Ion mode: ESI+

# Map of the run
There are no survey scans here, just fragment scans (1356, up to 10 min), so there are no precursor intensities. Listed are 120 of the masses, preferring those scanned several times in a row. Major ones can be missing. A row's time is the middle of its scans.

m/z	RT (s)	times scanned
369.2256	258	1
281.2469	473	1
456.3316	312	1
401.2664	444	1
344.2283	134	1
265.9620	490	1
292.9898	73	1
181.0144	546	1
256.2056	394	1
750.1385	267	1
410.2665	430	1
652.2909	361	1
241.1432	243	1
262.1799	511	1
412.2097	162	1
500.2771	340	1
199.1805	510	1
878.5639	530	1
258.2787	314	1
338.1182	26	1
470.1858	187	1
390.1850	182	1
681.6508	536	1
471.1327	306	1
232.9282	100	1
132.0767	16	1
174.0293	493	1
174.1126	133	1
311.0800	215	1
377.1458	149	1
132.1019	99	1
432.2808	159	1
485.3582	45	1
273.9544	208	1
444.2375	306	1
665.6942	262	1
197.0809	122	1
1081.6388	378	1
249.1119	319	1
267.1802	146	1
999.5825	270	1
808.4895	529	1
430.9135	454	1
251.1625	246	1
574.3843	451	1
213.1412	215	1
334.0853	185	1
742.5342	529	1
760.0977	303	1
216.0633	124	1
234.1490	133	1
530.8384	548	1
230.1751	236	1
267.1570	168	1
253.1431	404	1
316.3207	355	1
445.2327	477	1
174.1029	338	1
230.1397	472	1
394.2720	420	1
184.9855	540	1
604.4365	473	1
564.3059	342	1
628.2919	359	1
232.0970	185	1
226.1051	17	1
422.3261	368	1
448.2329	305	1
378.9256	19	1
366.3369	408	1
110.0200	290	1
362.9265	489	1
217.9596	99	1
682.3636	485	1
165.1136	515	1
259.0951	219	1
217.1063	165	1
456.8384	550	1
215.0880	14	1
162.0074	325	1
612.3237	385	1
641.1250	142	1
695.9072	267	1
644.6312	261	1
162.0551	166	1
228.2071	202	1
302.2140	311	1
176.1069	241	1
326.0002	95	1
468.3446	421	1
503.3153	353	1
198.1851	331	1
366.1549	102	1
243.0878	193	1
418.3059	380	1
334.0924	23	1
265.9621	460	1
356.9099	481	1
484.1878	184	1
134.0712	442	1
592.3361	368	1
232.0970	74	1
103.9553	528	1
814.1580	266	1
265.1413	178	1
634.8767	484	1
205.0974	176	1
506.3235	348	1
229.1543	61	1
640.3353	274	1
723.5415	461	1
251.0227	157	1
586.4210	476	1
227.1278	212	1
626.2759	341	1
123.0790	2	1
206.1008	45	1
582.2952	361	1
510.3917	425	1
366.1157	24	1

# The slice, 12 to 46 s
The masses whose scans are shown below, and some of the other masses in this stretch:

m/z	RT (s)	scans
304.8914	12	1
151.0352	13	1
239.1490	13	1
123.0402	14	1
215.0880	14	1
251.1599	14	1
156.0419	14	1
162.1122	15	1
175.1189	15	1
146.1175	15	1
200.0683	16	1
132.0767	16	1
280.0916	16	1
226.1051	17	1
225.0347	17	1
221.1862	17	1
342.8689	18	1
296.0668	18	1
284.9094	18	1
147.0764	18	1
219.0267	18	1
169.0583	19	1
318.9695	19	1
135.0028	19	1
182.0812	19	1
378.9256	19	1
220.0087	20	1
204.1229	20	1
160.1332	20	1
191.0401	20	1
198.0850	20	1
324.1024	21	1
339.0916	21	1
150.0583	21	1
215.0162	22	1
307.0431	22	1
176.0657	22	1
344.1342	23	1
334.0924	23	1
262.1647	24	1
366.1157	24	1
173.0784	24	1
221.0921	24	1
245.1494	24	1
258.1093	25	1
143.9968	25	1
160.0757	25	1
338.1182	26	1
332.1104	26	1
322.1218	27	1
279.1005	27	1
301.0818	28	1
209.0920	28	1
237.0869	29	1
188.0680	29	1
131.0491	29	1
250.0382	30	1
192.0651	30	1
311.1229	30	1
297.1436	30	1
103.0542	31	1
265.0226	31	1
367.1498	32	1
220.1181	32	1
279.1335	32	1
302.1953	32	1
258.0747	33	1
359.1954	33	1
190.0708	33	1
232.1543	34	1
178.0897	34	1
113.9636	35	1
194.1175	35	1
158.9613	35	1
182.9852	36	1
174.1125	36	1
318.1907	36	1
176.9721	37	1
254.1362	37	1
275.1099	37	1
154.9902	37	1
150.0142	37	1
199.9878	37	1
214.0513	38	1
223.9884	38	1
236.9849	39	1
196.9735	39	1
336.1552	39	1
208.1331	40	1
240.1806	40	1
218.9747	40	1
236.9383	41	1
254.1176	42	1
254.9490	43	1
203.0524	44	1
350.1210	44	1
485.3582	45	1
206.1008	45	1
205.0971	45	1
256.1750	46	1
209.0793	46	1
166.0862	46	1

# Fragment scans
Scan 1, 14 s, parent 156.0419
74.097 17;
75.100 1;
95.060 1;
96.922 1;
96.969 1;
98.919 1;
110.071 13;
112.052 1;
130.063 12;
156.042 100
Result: Reads as inorganic or metal-containing ion. A better scan would help confirm this.

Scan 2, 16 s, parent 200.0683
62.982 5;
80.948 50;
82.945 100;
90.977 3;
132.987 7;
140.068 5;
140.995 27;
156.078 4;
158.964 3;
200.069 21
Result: Tentative composition C7H15KNO3+. This ion alone may not settle the call. Much of the strong signal is not assigned to this ion.

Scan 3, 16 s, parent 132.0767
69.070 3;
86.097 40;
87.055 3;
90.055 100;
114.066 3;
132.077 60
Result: Likely Creatine, CN(CC(=O)O)C(=N)N (C4H9N3O2, [M+H]+). Class: Carboxylic acids and derivatives.
Peak assignments:
  90.055 C3H8NO2+ loss of CH2N2
  132.077 precursor
Possible structures for C4H9N3O2 [M+H]+ (probability):
  Creatine, CN(CC(=O)O)C(=N)N (0.89)
  not listed (0.11)

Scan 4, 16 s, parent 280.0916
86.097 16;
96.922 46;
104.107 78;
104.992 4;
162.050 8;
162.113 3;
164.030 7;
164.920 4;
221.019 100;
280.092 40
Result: [M+Na]+ of C8H20NO6P; best candidate, uncertain: Glycero-3-phosphocholine, C[N+](C)(C)CCOP(=O)([O-])OCC(O)CO. This ion alone may not settle the call.
Peak assignments:
  86.097 C5H12N+ loss of C3H8NaO6P
  104.107 C5H14NO+ loss of C3H6NaO5P
  221.019 C5H11NaO6P+ loss of C3H9N
  280.092 precursor

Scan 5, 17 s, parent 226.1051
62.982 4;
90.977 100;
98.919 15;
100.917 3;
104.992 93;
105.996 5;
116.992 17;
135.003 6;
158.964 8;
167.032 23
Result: Tentative composition C9H17NNaO4+. Much of the strong signal is not assigned to this ion.

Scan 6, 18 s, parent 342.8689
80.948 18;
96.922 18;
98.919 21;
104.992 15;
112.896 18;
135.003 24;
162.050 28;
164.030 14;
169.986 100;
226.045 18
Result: Reads as inorganic or metal-containing ion. A better scan would help confirm this.

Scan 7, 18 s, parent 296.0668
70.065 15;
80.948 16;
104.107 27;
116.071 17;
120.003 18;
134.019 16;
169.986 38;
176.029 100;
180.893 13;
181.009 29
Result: Tentative composition C8H20KNO6P+. A better scan would help confirm this. Much of the strong signal is not assigned to this ion.

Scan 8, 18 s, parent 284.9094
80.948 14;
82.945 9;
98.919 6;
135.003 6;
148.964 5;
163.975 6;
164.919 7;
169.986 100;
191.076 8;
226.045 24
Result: Reads as inorganic or metal-containing ion. A better scan would help confirm this.

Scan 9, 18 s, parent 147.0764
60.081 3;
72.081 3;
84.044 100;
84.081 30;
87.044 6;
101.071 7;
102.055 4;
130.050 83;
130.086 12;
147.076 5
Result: Glutamine, C5H10N2O3, [M+H]+, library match (level 2). SMILES NC(=O)CCC(N)C(=O)O. Class: Carboxylic acids and derivatives.
Peak assignments:
  84.044 C4H6NO+ loss of CH5NO2
  101.071 C4H9N2O+ loss of CH2O2
  102.055 C4H8NO2+ loss of CH3NO
  130.050 C5H8NO3+ loss of NH3
  147.076 precursor

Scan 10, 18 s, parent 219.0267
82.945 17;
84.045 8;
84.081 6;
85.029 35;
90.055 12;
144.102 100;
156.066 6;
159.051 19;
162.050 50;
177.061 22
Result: Small ions: 90.055 C3H8NO2+, 85.029 C4H5O2+, 84.045 C4H6NO+.

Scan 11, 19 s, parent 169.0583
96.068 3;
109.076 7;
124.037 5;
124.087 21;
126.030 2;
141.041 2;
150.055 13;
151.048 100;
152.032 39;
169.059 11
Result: Appears at about the same time as scan 9, and the two masses fit one molecule, C5H10N2O3, as [M+H]+ there and [M+Na]+ here. Likely Glutamine, NC(=O)CCC(N)C(=O)O (C5H10N2O3, [M+Na]+). Class: Carboxylic acids and derivatives.
Peak assignments:
  124.037 C4H7NNaO2+ loss of CH3NO
  151.048 C5H8N2NaO2+ loss of H2O
  152.032 C5H7NNaO3+ loss of NH3
  169.059 precursor
Possible structures for C5H10N2O3 [M+Na]+ (probability):
  Glutamine, NC(=O)CCC(N)C(=O)O (0.82)
  not listed (0.18)

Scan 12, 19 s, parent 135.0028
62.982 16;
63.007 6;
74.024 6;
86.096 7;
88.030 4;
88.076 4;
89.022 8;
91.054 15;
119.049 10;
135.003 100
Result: No annotation.

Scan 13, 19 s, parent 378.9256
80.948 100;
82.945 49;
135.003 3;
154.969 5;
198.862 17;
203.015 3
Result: Reads as inorganic or metal-containing ion.

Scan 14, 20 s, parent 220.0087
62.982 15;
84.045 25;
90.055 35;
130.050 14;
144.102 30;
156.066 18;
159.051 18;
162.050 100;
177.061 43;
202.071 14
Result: Not annotated.

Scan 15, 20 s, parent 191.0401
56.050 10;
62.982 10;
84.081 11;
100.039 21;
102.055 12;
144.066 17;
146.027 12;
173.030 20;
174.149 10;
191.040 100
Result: Elutes with scan 9, and the two masses fit one molecule, C5H10N2O3, as [M+H]+ there and [M+2Na-H]+ here. From this scan alone: Neutral losses: H2O to 173.030.

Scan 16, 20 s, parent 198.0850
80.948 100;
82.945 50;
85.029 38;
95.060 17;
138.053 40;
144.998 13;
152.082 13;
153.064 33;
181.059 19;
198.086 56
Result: Neutral losses: NH3 to 181.059, CH3NO to 153.064. Small ions: 85.029 C4H5O2+.

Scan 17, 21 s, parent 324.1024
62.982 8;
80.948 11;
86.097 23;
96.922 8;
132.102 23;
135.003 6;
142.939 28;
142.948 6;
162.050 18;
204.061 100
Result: Neutral losses: C6H10O5 to 162.050. Small ions: 132.102 C6H14NO2+, 86.097 C5H12N+. Possible markers: 86.097 (leucine or isoleucine immonium).

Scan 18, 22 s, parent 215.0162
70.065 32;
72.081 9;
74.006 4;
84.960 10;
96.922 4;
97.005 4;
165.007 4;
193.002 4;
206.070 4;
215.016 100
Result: No annotation.

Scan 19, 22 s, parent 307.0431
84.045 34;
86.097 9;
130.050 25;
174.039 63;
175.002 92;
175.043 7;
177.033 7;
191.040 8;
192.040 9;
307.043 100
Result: Neutral losses: C5H8O4 to 175.002. Small ions: 130.050 C5H8NO3+, 86.097 C5H12N+, 84.045 C4H6NO+. Possible markers: 84.045 (glutamate or glutamine fragment).

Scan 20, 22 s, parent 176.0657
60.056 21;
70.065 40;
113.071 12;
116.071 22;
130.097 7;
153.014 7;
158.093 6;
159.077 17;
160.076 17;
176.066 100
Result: Small ions: 113.071 C5H9N2O+.

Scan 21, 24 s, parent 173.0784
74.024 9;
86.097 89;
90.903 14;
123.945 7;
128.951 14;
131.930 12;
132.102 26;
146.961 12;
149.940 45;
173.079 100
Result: Reads as inorganic or metal-containing ion. A better scan would help confirm this.

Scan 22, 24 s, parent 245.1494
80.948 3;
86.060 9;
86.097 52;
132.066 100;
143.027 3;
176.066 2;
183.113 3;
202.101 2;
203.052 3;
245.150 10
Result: Likely CC(C)CC(N)C(=O)N1CC(O)CC1C(=O)O or a close isomer (C11H20N2O4, [M+H]+).
Peak assignments:
  86.060 C4H8NO+ loss of C7H13NO3
  86.097 C5H12N+ loss of C6H9NO4
  132.066 C5H10NO3+ loss of C6H11NO
  245.150 precursor

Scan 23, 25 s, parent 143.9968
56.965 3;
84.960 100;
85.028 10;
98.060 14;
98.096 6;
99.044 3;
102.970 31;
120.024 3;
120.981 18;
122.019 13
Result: Reads as inorganic or metal-containing ion.

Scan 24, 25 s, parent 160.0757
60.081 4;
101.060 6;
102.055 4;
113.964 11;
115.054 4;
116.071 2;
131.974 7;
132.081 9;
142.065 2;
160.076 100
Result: The ion is C10H10NO+.

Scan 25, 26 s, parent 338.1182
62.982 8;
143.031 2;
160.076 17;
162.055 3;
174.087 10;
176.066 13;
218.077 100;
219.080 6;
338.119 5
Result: Candidate ion formulas, none certain: C15H20N3O4S+ 0.09. Neutral losses: C6H10O5 to 176.066. Small ions: 174.087 C6H12N3O3+.

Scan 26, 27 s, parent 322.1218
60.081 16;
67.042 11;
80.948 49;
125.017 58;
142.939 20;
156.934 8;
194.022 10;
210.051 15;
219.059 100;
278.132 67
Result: Candidate ion formulas, none certain: C15H20N3O3S+ 0.60. The first would be C15H19N3O3S as [M+H]+. Assuming C15H20N3O3S+: fragments: 278.132 C14H20N3OS+, 219.059 C11H11N2OS+, 125.017 C5H5N2S+, 60.081 C3H10N+. Neutral losses: CO2 to 278.132.

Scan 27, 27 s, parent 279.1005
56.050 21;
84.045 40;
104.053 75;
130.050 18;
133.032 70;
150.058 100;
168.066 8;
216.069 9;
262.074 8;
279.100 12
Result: [M+H]+, C10H18N2O5S, CSCCC(NC(=O)CCC(N)C(=O)O)C(=O)O, gamma-Glutamylmethionine [level 2]. Class: Organic acids and derivatives > Carboxylic acids and derivatives.
Peak assignments:
  56.050 C3H6N+
  84.045 C4H6NO+ loss of C6H13NO4S
  104.053 C4H10NS+ loss of C6H9NO5
  130.050 C5H8NO3+ loss of C5H11NO2S
  133.032 C5H9O2S+ loss of C5H10N2O3
  150.058 C5H12NO2S+ loss of C5H7NO3
  168.066 C8H10NO3+
  216.069 C9H14NO3S+ loss of CH5NO2
  262.074 C10H16NO5S+ loss of NH3
  279.100 precursor

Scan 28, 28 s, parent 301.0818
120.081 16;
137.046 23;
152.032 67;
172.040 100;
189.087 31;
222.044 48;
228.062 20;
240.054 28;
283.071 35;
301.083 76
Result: Comes out with scan 27, and together they fit one molecule, C10H18N2O5S, as [M+H]+ there and [M+Na]+ here. Likely gamma-Glutamylmethionine, CSCCC(NC(=O)CCC(N)C(=O)O)C(=O)O (C10H18N2O5S, [M+Na]+). Class: Carboxylic acids and derivatives. This ion alone may not settle the call.
Peak assignments:
  120.081 C8H10N+
  152.032 C5H7NNaO3+ loss of C5H11NO2S
  172.040 C5H11NNaO2S+ loss of C5H7NO3
  189.087 C7H13N2O4+ loss of C3H5NaOS
  222.044 C7H12NO5S+ loss of C3H6NNa
  283.071 C10H16N2NaO4S+ loss of H2O
  301.083 precursor

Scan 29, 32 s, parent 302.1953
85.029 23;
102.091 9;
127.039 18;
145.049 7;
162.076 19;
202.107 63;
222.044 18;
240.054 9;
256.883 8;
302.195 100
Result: [M+H]+ of C15H27NO5; best candidate, uncertain: CC1(C)CC(O)CC(C)(C)N1CCOC(=O)CCC(=O)O. A better scan would help confirm this.
Peak assignments:
  85.029 C4H5O2+
  102.091 C5H12NO+
  127.039 C6H7O3+ loss of C9H21NO2
  145.049 C6H9O4+ loss of C9H19NO
  162.076 C6H12NO4+ loss of C9H16O
  202.107 C9H16NO4+ loss of C6H12O
  302.195 precursor
Possible structures for C15H27NO5 [M+H]+ (probability):
  CC1(C)CC(O)CC(C)(C)N1CCOC(=O)CCC(=O)O (0.64)
  not listed (0.36)

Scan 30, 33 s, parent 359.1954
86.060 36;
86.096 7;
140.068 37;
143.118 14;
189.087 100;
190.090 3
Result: Small ions: 143.118 C7H15N2O+, 86.096 C5H12N+, 86.060 C4H8NO+.

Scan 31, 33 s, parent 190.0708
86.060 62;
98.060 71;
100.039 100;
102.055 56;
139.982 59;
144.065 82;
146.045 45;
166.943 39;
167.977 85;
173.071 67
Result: C7H12NO5+; most likely C7H11NO5 as [M+H]+. No structure assigned.
Peak assignments:
  86.060 C4H8NO+ loss of C3H4O4
  98.060 C5H8NO+ loss of C2H4O4
  100.039 C4H6NO2+ loss of C3H6O3
  102.055 C4H8NO2+ loss of C3H4O3
  144.065 C6H10NO3+ loss of CH2O2
  146.045 C5H8NO4+ loss of C2H4O
Possible structures for C7H11NO5 [M+H]+ (probability):
  2-(3-oxopropylamino)butanedioic acid, O=CCCNC(CC(=O)O)C(=O)O (0.26)
  N-acetyl-dl-glutamic acid, CC(=O)NC(CCC(=O)O)C(=O)O (0.05)
  2-(2-oxopropylamino)butanedioic acid, CC(=O)CNC(CC(=O)O)C(=O)O (0.04)
  not listed (0.65)

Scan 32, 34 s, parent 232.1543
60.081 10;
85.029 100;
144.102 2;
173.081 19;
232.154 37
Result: Lipid: CAR 4:0 (C11H21NO4, [M+H]+). Branching and the place of the chain on the backbone are not determined.
Peak assignments:
  60.081 C3H10N+ loss of C8H12O4
  85.029 C4H5O2+ loss of C7H17NO2
  173.081 C8H13O4+ loss of C3H9N
  232.154 precursor

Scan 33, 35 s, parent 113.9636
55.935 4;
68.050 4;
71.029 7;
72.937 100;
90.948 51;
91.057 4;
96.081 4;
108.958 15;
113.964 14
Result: Likely iron adduct ion: FeC2H4NO+.

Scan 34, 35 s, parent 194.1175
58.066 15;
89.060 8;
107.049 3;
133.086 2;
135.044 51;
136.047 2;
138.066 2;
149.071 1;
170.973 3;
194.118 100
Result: [M]+ of C11H16NO2; best candidate, uncertain: (4-carboxyphenyl)methyl-trimethylazanium, C[N+](C)(C)Cc1ccc(C(=O)O)cc1.
Peak assignments:
  58.066 C3H8N+ loss of C8H8O2
  107.049 C7H7O+ loss of C4H9NO
  135.044 C8H7O2+ loss of C3H9N
  194.118 precursor
Possible structures for C11H16NO2 [M]+ (probability):
  (4-carboxyphenyl)methyl-trimethylazanium, C[N+](C)(C)Cc1ccc(C(=O)O)cc1 (0.56)
  (3-carboxyphenyl)methyl-trimethylazanium, C[N+](C)(C)Cc1cccc(C(=O)O)c1 (0.06)
  not listed (0.38)

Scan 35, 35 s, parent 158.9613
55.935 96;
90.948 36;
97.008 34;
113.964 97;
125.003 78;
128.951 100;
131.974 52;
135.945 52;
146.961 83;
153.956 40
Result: Reads as salt cluster ion.

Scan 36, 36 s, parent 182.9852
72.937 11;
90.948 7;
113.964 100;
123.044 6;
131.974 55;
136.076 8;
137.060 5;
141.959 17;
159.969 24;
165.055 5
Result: Reads as inorganic or metal-containing ion.

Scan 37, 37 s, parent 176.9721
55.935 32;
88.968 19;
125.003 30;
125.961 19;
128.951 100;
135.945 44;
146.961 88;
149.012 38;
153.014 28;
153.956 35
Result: Reads as inorganic or metal-containing ion.

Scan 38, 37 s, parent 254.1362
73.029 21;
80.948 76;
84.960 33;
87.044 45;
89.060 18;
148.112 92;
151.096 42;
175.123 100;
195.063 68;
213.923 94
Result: Elutes with scan 32, and the two masses fit one molecule, C11H21NO4, as [M+H]+ there and [M+Na]+ here. So this ion is probably C11H21NNaO4+.

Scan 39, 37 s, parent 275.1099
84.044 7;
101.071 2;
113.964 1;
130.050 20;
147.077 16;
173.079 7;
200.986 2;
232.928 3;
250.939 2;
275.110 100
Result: Small ions: 147.077 C5H11N2O3+, 130.050 C5H8NO3+, 101.071 C4H9N2O+, 84.044 C4H6NO+. Possible markers: 84.044 (glutamate or glutamine fragment).

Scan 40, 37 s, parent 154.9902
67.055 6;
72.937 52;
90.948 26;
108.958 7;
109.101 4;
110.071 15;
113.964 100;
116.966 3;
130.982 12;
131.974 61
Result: Reads as inorganic or metal-containing ion.

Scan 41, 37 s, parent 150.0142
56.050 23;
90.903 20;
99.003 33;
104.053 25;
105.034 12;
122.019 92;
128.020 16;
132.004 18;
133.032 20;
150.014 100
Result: Neutral losses: H2O to 132.004, CO to 122.019.

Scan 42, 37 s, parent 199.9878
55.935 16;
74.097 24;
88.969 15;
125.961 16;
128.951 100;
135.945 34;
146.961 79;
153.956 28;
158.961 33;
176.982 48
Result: Reads as inorganic or metal-containing ion.

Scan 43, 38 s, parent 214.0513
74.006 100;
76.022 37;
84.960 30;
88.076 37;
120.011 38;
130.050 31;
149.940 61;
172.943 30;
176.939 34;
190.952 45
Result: Small ions: 130.050 C5H8NO3+, 88.076 C4H10NO+.

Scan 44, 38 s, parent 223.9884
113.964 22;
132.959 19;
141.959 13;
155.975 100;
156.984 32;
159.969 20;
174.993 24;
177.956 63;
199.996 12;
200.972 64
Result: Reads as inorganic or metal-containing ion.

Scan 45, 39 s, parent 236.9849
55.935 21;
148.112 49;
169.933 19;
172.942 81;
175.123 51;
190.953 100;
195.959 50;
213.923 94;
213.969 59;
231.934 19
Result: Reads as inorganic or metal-containing ion.

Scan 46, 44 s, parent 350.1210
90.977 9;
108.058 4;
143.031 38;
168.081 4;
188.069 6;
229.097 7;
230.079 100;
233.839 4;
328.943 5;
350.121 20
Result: Tentative composition C15H21NNaO7+. A better scan would help confirm this.
Peak assignments:
  143.031 C4H8NaO4+
  168.081 C12H10N+
  230.079 C11H13NNaO3+ loss of C4H8O4
  350.121 precursor
Possible structures for C15H21NO7 [M+Na]+ (probability):
  CC(=O)Oc1ccccc1CNC(C=O)C(O)C(O)C(O)CO (0.09)
  O=CC(NCC(=O)OCc1ccccc1)C(O)C(O)C(O)CO (0.05)
  not listed (0.86)

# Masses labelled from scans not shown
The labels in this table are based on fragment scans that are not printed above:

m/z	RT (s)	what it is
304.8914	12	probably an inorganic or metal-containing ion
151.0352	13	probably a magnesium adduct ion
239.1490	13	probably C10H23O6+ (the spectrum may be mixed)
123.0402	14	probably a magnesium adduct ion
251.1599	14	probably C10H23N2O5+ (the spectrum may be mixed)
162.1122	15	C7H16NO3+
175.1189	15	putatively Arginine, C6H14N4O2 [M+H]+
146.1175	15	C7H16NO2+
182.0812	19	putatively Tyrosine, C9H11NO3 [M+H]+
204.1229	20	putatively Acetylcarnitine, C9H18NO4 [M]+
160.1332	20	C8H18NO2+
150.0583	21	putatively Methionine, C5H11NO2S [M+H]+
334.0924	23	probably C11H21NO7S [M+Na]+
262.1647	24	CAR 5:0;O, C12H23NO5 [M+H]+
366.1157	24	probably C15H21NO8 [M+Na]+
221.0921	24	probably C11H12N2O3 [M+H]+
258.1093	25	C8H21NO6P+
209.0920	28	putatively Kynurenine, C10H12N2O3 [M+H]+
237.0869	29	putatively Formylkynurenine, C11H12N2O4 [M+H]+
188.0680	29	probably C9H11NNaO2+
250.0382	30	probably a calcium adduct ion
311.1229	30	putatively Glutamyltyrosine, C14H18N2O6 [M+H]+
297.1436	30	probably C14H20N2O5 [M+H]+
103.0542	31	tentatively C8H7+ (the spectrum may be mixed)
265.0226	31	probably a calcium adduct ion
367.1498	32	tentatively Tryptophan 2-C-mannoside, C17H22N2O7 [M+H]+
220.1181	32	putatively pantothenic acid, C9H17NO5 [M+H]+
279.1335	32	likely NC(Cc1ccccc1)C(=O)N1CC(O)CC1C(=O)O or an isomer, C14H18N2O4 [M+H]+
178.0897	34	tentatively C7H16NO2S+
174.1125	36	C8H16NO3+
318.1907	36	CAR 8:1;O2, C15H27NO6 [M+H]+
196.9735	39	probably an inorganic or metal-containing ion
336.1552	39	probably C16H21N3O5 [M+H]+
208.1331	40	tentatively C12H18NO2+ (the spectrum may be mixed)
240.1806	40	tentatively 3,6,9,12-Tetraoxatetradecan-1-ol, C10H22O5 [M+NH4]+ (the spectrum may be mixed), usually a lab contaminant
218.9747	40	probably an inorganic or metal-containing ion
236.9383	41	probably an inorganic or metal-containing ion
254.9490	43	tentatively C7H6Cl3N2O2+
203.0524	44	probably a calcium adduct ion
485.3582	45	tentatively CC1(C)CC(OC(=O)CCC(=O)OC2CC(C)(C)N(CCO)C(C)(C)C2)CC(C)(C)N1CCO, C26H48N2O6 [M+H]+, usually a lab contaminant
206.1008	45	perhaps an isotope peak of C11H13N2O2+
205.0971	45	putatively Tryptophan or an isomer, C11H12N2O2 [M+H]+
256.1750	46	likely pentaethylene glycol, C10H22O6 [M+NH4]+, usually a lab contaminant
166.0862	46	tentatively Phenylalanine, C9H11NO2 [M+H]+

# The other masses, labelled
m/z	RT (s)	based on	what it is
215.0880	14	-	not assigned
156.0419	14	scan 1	probably an inorganic or metal-containing ion
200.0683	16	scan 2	tentatively C7H15KNO3+ (the spectrum may be mixed)
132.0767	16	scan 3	likely Creatine, C4H9N3O2 [M+H]+
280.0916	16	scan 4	tentatively Glycero-3-phosphocholine, C8H20NO6P [M+Na]+
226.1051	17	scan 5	tentatively C9H17NNaO4+ (the spectrum may be mixed)
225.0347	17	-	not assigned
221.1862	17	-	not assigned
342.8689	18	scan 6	probably an inorganic or metal-containing ion
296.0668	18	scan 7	tentatively C8H20KNO6P+ (the spectrum may be mixed)
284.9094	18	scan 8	probably an inorganic or metal-containing ion
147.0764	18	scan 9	putatively Glutamine, C5H10N2O3 [M+H]+
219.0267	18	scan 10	not assigned
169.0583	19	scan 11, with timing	probably [M+Na]+ of the molecule that gives 147.0764 (putatively Glutamine)
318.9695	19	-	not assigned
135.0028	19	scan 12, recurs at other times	not assigned (perhaps background, or a peak's tail)
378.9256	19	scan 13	probably an inorganic or metal-containing ion
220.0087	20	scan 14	not assigned
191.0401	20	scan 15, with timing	probably [M+2Na-H]+ of the molecule that gives 147.0764 (putatively Glutamine)
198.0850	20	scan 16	not assigned
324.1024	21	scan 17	not assigned
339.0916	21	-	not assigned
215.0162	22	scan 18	not assigned
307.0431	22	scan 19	not assigned
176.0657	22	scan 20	not assigned
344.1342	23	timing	probably [M+H]+ of the molecule that gives 366.1157 (C15H21NO8)
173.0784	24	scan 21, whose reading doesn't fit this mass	not assigned
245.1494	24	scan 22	likely CC(C)CC(N)C(=O)N1CC(O)CC1C(=O)O or an isomer, C11H20N2O4 [M+H]+
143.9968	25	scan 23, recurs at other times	probably an inorganic or metal-containing ion (perhaps background, or a peak's tail)
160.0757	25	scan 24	probably C10H10NO+
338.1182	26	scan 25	not assigned
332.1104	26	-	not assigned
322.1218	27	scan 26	not assigned
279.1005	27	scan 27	putatively gamma-Glutamylmethionine, C10H18N2O5S [M+H]+
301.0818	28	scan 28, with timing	probably [M+Na]+ of the molecule that gives 279.1005 (putatively gamma-Glutamylmethionine)
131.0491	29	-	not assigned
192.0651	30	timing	probably [M+H-NH3]+ of the molecule that gives 209.0920 (putatively Kynurenine)
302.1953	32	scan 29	tentatively CC1(C)CC(O)CC(C)(C)N1CCOC(=O)CCC(=O)O, C15H27NO5 [M+H]+, usually a lab contaminant
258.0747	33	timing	probably [M+K]+ of the molecule that gives 220.1181 (putatively pantothenic acid)
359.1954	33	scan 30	not assigned
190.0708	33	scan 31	probably C7H11NO5 [M+H]+
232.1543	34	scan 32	CAR 4:0, C11H21NO4 [M+H]+
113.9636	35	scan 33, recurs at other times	probably an iron adduct ion (perhaps background, or a peak's tail)
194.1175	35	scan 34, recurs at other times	tentatively (4-carboxyphenyl)methyl-trimethylazanium, C11H16NO2 [M]+, usually a lab contaminant (perhaps background, or a peak's tail)
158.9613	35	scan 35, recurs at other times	probably a salt cluster ion (perhaps background, or a peak's tail)
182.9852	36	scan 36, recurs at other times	probably an inorganic or metal-containing ion (perhaps background, or a peak's tail)
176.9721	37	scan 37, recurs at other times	probably an inorganic or metal-containing ion (perhaps background, or a peak's tail)
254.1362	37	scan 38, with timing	probably [M+Na]+ of the molecule that gives 232.1543 (CAR 4:0)
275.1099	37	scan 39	not assigned
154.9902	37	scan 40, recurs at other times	probably an inorganic or metal-containing ion (perhaps background, or a peak's tail)
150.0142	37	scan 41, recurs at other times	not assigned (perhaps background, or a peak's tail)
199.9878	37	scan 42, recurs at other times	probably an inorganic or metal-containing ion (perhaps background, or a peak's tail)
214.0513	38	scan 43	not assigned
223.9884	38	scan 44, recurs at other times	probably an inorganic or metal-containing ion (perhaps background, or a peak's tail)
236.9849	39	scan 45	probably an inorganic or metal-containing ion
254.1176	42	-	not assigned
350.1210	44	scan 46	tentatively C15H21NNaO7+
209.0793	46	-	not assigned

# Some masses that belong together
- At 18 s, 3 masses probably come from one molecule, putatively Glutamine (C5H10N2O3): 147.0764 [M+H]+, 169.0583 [M+Na]+ and 191.0401 [M+2Na-H]+.
- At 24 s, 2 masses probably come from one molecule, C15H21NO8: 366.1157 [M+Na]+ and 344.1342 [M+H]+.
- At 27 s, 2 masses probably come from one molecule, putatively gamma-Glutamylmethionine (C10H18N2O5S): 279.1005 [M+H]+ and 301.0818 [M+Na]+.
- At 28 s, 2 masses probably come from one molecule, putatively Kynurenine (C10H12N2O3): 209.0920 [M+H]+ and 192.0651 [M+H-NH3]+.
- At 32 s, 2 masses probably come from one molecule, putatively pantothenic acid (C9H17NO5): 220.1181 [M+H]+ and 258.0747 [M+K]+.
- At 34 s, 2 masses probably come from one molecule, CAR 4:0 (C11H21NO4): 232.1543 [M+H]+ and 254.1362 [M+Na]+.